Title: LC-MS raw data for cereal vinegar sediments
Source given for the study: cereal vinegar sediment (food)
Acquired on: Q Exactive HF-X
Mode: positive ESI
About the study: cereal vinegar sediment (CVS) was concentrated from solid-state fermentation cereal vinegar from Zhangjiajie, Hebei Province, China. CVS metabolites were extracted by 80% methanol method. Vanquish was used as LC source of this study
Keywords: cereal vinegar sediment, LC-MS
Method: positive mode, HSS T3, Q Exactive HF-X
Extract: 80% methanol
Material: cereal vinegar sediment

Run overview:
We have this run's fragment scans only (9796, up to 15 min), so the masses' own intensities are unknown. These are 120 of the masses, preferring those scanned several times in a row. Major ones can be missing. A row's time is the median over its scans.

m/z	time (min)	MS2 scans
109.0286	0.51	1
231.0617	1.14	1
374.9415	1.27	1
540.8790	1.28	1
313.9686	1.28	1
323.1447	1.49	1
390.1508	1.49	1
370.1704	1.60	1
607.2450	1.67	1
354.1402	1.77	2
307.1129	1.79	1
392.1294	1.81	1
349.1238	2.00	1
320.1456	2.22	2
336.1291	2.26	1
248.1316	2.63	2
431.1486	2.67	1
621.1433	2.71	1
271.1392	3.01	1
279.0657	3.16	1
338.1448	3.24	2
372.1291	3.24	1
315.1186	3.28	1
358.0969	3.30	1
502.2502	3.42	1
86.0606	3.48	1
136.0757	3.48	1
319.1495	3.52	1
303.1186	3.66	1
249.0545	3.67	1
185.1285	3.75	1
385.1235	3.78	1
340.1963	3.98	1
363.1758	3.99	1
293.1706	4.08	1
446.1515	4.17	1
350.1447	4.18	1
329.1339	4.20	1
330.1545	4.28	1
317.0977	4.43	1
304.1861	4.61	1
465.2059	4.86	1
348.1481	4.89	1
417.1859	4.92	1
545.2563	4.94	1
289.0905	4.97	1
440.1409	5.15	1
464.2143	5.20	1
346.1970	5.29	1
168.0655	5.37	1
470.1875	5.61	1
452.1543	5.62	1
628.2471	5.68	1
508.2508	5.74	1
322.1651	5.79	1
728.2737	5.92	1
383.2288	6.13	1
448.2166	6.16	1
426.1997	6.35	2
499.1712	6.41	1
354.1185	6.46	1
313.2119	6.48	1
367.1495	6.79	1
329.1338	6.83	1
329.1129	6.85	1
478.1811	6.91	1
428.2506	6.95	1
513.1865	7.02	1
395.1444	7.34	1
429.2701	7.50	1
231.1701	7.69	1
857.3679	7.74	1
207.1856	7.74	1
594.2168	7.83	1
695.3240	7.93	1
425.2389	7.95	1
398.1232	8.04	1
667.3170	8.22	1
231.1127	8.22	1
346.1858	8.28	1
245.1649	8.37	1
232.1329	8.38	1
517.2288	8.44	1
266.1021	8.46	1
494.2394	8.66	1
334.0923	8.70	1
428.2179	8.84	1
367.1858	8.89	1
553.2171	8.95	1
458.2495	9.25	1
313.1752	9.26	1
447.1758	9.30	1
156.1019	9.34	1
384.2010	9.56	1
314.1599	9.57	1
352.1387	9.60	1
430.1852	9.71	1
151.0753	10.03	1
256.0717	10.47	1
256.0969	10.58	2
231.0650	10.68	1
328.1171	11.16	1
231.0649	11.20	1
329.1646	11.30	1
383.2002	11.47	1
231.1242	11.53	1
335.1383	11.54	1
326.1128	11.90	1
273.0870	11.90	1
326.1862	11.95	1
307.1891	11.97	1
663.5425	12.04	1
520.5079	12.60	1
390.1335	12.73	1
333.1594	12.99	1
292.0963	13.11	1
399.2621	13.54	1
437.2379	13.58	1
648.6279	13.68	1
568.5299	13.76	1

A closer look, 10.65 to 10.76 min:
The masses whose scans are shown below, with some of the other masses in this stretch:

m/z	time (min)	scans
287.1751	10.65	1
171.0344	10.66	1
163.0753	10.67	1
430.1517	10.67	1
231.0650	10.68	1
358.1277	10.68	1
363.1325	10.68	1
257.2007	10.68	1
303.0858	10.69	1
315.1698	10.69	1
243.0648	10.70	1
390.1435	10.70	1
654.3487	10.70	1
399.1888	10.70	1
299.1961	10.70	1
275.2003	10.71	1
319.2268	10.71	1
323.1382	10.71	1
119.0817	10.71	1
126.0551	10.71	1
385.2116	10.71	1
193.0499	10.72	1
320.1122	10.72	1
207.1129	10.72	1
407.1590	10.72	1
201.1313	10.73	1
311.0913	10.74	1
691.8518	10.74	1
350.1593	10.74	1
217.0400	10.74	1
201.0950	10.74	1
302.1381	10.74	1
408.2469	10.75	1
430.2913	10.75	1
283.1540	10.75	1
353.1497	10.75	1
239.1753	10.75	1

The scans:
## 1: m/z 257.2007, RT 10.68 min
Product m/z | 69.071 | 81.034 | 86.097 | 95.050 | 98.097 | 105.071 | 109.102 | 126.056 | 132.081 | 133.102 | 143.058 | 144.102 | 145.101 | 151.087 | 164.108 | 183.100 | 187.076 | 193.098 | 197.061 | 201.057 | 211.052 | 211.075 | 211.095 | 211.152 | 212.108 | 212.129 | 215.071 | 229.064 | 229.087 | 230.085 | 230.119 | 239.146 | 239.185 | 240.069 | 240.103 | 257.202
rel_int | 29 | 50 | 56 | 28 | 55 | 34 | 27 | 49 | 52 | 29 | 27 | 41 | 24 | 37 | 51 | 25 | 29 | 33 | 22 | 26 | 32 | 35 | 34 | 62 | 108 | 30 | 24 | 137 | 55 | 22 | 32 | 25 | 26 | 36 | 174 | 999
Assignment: Low-mass fragments fit 145.101 C11H13+, 132.081 C9H10N+, 109.102 C8H13+, 98.097 C6H12N+, 86.097 C5H12N+, 69.071 C5H9+. Commonly read as 86.097 (leucine or isoleucine immonium), though other structures fit. No formula scored well. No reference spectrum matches.

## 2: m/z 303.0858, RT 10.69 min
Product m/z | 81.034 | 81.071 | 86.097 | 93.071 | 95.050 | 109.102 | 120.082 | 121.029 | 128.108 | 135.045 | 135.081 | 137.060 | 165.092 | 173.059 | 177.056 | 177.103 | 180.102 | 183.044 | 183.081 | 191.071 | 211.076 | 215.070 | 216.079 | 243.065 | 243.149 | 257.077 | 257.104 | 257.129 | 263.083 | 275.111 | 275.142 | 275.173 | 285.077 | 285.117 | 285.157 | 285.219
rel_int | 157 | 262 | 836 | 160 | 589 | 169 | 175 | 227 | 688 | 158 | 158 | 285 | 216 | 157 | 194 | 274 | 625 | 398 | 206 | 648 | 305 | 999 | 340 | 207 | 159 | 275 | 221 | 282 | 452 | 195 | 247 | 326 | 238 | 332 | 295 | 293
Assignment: Mass differences fit H2O to 285.077, C2H4O2 to 243.065. Low-mass fragments fit 165.092 C10H13O2+, 135.081 C9H11O+, 128.108 C7H14NO+, 120.082 C8H10N+, 109.102 C8H13+, 95.050 C6H7O+, 93.071 C7H9+, 86.097 C5H12N+, 81.071 C6H9+, 81.034 C5H5O+. Commonly read as 120.082 (phenylalanine immonium), 86.097 (leucine or isoleucine immonium), though other structures fit. No formula scored well. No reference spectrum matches.

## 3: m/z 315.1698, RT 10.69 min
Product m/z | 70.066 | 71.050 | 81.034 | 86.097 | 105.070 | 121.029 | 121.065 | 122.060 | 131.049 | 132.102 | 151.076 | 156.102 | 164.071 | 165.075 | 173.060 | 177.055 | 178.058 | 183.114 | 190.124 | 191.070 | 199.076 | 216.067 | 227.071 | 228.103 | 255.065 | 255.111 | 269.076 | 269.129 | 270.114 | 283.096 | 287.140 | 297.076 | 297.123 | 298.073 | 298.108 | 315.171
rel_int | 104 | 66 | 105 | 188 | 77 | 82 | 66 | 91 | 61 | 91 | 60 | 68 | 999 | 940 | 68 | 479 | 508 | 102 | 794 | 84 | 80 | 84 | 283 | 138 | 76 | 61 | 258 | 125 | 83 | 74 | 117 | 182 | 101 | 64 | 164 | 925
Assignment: Ion formula probably C18H23N2O3+. Estimated probability 0.66.
Peak formulas, by exact mass: 315.171 = C18H23N2O3+ precursor; 287.140 = C16H19N2O3+ (loss of C2H4); 270.114 = C16H16NO3+ (loss of C2H7N); 269.129 = C16H17N2O2+ (loss of C2H6O); 228.103 = C14H14NO2+ (loss of C4H9NO); 227.071 = C14H11O3+ (loss of C4H12N2); 216.067 = C12H10NO3+ (loss of C6H13N); 199.076 = C13H11O2+ (loss of C5H12N2O); 190.124 = C12H16NO+ (loss of C6H7NO2); 183.114 = C9H15N2O2+ (loss of C9H8O); 177.055 = C10H9O3+ (loss of C8H14N2); 173.060 = C11H9O2+ (loss of C7H14N2O); 164.071 = C9H10NO2+ (loss of C9H13NO); 156.102 = C8H14NO2+ (loss of C10H9NO); 151.076 = C9H11O2+ (loss of C9H12N2O); 132.102 = C6H14NO2+ (loss of C12H9NO); 131.049 = C9H7O+ (loss of C9H16N2O2); 122.060 = C7H8NO+ (loss of C11H15NO2); 121.065 = C8H9O+ (loss of C10H14N2O2); 121.029 = C7H5O2+ (loss of C11H18N2O); 105.070 = C8H9+; 86.097 = C5H12N+; 81.034 = C5H5O+; 71.050 = C4H7O+; 70.066 = C4H8N+

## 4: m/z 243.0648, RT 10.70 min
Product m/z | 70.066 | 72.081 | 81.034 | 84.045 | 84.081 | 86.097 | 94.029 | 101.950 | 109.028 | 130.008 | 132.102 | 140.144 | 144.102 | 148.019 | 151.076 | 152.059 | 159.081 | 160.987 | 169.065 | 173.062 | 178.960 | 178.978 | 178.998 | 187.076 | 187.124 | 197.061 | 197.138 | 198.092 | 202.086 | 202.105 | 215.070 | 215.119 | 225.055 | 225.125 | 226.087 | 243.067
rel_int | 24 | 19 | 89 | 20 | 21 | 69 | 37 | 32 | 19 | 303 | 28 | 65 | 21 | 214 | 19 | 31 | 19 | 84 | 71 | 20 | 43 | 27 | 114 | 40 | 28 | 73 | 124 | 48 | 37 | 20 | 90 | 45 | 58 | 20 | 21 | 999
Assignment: Mass differences fit H2O to 225.055, CO to 215.070, CH2O2 to 197.061, C2H2O3 to 169.065. Low-mass fragments fit 94.029 C5H4NO+, 86.097 C5H12N+, 84.081 C5H10N+, 84.045 C4H6NO+, 81.034 C5H5O+, 72.081 C4H10N+, 70.066 C4H8N+. Commonly read as 86.097 (leucine or isoleucine immonium), though other structures fit. No formula scored well. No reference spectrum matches.

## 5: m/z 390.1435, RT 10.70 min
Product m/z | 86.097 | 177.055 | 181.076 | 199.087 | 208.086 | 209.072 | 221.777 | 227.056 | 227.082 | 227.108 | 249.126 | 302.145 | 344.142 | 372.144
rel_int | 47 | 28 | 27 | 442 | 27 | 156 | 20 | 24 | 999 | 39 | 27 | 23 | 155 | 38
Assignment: Ranked ion formulas (unconfirmed): C22H20N3O4+, score 0.20. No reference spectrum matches.

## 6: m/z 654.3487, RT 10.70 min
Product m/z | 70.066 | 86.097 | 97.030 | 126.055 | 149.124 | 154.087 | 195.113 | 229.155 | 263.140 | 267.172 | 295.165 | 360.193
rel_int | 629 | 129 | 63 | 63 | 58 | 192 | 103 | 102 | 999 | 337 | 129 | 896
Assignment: Low-mass fragments fit 154.087 C8H12NO2+, 86.097 C5H12N+, 70.066 C4H8N+. Commonly read as 70.066 (proline immonium), though other structures fit. No formula scored well. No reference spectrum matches.

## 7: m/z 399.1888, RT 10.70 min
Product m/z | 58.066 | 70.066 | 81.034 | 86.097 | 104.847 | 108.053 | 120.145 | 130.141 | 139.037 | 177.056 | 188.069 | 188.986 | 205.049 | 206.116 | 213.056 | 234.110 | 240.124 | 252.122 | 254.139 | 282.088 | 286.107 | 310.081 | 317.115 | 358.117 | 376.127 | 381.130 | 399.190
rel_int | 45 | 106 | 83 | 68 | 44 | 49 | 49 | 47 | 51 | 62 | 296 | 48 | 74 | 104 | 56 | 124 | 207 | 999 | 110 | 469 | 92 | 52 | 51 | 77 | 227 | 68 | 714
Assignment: Low-mass fragments fit 86.097 C5H12N+, 81.034 C5H5O+, 70.066 C4H8N+. No formula scored well. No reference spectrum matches.

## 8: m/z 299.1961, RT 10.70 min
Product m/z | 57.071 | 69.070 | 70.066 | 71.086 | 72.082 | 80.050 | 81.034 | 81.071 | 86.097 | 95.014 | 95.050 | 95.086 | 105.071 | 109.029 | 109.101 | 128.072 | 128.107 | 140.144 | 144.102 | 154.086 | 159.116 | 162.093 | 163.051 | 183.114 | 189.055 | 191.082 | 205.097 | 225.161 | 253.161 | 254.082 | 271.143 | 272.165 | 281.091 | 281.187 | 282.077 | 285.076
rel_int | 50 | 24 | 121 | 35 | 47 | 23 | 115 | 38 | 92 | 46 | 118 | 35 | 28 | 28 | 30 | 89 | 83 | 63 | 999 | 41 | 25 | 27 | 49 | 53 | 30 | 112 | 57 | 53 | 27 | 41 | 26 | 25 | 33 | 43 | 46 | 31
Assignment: Ion formula probably C15H27N2O4+. This ion alone may not settle the call. Estimated probability 0.50.
Peak formulas, by exact mass: 281.187 = C15H25N2O3+ (loss of H2O); 225.161 = C12H21N2O2+ (loss of C3H6O2); 183.114 = C9H15N2O2+ (loss of C6H12O2); 163.051 = C8H7N2O2+; 154.086 = C8H12NO2+ (loss of C7H15NO2); 144.102 = C7H14NO2+ (loss of C8H13NO2); 140.144 = C9H18N+ (loss of C6H9NO4); 128.107 = C7H14NO+ (loss of C8H13NO3); 128.072 = C6H10NO2+ (loss of C9H17NO2); 95.050 = C6H7O+; 95.014 = C5H3O2+; 86.097 = C5H12N+; 81.034 = C5H5O+; 72.082 = C4H10N+; 70.066 = C4H8N+; 57.071 = C4H9+

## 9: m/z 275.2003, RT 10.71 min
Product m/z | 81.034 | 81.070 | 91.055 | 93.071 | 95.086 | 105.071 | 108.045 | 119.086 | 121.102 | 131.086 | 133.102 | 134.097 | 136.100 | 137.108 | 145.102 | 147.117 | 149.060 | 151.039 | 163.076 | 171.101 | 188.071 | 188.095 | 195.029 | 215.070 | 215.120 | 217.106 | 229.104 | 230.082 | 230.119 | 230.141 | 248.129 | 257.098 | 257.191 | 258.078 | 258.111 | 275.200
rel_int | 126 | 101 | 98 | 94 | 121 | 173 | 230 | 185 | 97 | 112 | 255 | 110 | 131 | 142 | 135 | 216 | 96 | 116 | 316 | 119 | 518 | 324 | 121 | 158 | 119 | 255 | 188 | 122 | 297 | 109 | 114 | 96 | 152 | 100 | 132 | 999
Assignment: Mass differences fit H2O to 257.191. Low-mass fragments fit 147.117 C11H15+, 145.102 C11H13+, 133.102 C10H13+, 131.086 C10H11+, 121.102 C9H13+, 119.086 C9H11+, 105.071 C8H9+, 95.086 C7H11+, 91.055 C7H7+, 81.070 C6H9+, 81.034 C5H5O+. Commonly read as 91.055 (benzyl or tropylium), though other structures fit. No formula scored well. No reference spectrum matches.

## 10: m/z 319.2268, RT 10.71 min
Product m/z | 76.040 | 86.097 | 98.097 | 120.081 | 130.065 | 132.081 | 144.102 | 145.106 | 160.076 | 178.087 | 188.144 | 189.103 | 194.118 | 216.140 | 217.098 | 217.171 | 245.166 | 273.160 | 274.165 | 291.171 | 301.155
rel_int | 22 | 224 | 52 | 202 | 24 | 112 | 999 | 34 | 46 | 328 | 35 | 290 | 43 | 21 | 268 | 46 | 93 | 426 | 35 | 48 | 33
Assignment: Low-mass fragments fit 98.097 C6H12N+, 86.097 C5H12N+. Commonly read as 86.097 (leucine or isoleucine immonium), though other structures fit. No formula scored well. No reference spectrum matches.

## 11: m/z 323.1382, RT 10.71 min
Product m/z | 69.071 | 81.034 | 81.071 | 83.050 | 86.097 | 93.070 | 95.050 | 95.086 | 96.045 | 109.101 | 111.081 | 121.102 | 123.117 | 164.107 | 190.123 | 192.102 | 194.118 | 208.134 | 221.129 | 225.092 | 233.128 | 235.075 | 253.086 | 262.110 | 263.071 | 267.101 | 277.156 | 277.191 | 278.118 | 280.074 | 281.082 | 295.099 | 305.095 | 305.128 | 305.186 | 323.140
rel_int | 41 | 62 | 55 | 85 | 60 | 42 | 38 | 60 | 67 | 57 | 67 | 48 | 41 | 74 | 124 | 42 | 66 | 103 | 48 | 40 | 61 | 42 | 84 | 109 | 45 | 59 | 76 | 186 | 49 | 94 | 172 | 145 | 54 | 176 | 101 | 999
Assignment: Mass differences fit CH3NO to 278.118. Low-mass fragments fit 123.117 C9H15+, 121.102 C9H13+, 109.101 C8H13+, 96.045 C5H6NO+, 95.086 C7H11+, 95.050 C6H7O+, 93.070 C7H9+, 86.097 C5H12N+, 83.050 C5H7O+, 81.071 C6H9+, 81.034 C5H5O+, 69.071 C5H9+. Commonly read as 86.097 (leucine or isoleucine immonium), though other structures fit. No formula scored well. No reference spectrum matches.

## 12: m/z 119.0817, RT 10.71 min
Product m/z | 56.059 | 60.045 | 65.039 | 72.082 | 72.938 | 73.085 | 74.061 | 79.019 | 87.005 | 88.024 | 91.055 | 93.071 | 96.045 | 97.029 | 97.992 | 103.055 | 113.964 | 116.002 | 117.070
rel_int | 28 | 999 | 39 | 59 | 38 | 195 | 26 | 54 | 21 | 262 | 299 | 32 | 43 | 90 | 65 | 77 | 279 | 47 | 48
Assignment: Ion formula probably C4H11N2O2+. This ion alone may not settle the call.

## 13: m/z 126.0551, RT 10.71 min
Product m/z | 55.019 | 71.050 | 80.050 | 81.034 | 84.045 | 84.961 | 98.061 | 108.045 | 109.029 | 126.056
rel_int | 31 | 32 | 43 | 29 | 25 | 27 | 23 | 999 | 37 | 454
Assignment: Ion formula C6H8NO2+; adduct and structure open. Estimated probability 1.00.
Peak formulas, by exact mass: 126.056 = C6H8NO2+ precursor; 108.045 = C6H6NO+ (loss of H2O); 80.050 = C5H6N+ (loss of CH2O2)

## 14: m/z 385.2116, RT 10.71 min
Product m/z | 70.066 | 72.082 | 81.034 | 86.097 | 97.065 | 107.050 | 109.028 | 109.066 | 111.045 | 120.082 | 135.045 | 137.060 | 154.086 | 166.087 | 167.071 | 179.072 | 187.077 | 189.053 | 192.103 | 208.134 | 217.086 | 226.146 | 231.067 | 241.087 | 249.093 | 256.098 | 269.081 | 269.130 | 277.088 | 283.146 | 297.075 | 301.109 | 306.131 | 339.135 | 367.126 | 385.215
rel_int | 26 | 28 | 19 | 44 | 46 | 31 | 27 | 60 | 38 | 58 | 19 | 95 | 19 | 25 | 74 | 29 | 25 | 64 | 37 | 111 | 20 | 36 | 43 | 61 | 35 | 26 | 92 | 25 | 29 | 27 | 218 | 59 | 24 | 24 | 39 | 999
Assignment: Low-mass fragments fit 166.087 C9H12NO2+, 120.082 C8H10N+, 111.045 C6H7O2+, 109.066 C7H9O+, 107.050 C7H7O+, 97.065 C6H9O+, 86.097 C5H12N+, 81.034 C5H5O+, 72.082 C4H10N+. Commonly read as 120.082 (phenylalanine immonium), 86.097 (leucine or isoleucine immonium), though other structures fit. No formula scored well. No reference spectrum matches.

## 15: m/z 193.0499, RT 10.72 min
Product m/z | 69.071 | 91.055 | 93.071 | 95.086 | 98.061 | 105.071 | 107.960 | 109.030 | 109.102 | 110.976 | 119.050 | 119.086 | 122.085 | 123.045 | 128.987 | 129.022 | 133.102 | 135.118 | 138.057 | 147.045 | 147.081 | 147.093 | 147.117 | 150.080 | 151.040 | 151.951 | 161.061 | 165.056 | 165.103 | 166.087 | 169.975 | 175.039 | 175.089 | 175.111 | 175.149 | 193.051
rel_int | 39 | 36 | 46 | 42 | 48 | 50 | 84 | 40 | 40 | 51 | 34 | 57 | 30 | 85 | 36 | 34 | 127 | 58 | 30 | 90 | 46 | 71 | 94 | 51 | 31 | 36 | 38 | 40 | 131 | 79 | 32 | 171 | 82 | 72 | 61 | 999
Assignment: Ion formula probably C10H9O4+.

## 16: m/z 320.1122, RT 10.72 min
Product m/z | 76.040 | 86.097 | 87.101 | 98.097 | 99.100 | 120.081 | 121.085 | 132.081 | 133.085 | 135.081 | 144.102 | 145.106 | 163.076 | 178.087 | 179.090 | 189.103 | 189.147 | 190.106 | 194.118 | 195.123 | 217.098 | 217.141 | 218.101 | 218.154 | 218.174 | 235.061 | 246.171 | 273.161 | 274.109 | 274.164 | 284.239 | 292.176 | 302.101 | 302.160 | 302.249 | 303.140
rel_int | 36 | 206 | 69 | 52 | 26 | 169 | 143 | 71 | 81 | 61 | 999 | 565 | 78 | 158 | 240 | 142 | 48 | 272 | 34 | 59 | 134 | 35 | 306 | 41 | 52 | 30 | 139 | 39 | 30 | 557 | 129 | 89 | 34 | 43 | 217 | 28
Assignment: Ion formula probably C16H18NO6+. This ion alone may not settle the call.

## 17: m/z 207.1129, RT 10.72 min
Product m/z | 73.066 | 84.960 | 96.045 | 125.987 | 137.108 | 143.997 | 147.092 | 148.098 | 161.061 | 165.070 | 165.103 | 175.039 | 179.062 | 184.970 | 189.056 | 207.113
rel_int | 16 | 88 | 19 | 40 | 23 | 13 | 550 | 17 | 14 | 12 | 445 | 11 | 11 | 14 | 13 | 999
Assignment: Ion formula C11H15N2O2+; adduct and structure open. Estimated probability 0.99.
Peak formulas, by exact mass: 207.113 = C11H15N2O2+ precursor; 165.103 = C9H13N2O+ (loss of C2H2O); 147.092 = C9H11N2+ (loss of C2H4O2); 137.108 = C8H13N2+ (loss of C3H2O2)

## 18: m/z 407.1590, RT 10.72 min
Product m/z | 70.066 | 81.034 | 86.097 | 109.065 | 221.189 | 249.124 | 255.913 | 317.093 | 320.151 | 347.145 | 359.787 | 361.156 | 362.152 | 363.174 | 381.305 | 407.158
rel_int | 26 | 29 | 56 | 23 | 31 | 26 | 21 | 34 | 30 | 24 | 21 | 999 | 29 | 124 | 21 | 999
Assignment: Mass differences fit CH2O2 to 361.156. Low-mass fragments fit 86.097 C5H12N+. Ranked ion formulas (unconfirmed): C23H23N2O5+, score 0.49; C15H27N4O7S+, score 0.08. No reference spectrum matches.

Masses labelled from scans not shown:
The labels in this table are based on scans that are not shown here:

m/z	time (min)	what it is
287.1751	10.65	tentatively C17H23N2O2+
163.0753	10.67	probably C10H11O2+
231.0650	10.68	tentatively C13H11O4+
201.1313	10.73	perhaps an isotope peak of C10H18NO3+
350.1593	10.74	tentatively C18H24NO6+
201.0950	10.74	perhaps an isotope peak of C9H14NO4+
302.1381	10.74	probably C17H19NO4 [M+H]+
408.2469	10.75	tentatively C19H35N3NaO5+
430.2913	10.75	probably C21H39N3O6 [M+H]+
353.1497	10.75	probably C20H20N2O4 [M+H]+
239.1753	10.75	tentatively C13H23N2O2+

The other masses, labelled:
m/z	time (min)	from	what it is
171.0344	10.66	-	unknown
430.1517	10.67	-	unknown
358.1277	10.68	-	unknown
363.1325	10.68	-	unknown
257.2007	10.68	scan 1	unknown
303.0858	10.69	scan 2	unknown
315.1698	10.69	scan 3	tentatively C18H23N2O3+
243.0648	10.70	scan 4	unknown
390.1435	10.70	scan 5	unknown
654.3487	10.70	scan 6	unknown
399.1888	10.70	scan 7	unknown
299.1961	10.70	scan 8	tentatively C15H27N2O4+
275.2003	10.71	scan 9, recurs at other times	unknown (perhaps background, or a peak's tail)
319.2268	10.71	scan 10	unknown
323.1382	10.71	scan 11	unknown
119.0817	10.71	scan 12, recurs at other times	tentatively C4H11N2O2+ (perhaps background, or a peak's tail)
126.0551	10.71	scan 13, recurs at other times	C6H8NO2+ (perhaps background, or a peak's tail)
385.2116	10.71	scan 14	unknown
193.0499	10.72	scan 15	tentatively C10H9O4+
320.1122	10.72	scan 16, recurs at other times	tentatively C16H18NO6+ (perhaps background, or a peak's tail)
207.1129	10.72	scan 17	C11H15N2O2+
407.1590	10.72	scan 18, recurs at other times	unknown (perhaps background, or a peak's tail)
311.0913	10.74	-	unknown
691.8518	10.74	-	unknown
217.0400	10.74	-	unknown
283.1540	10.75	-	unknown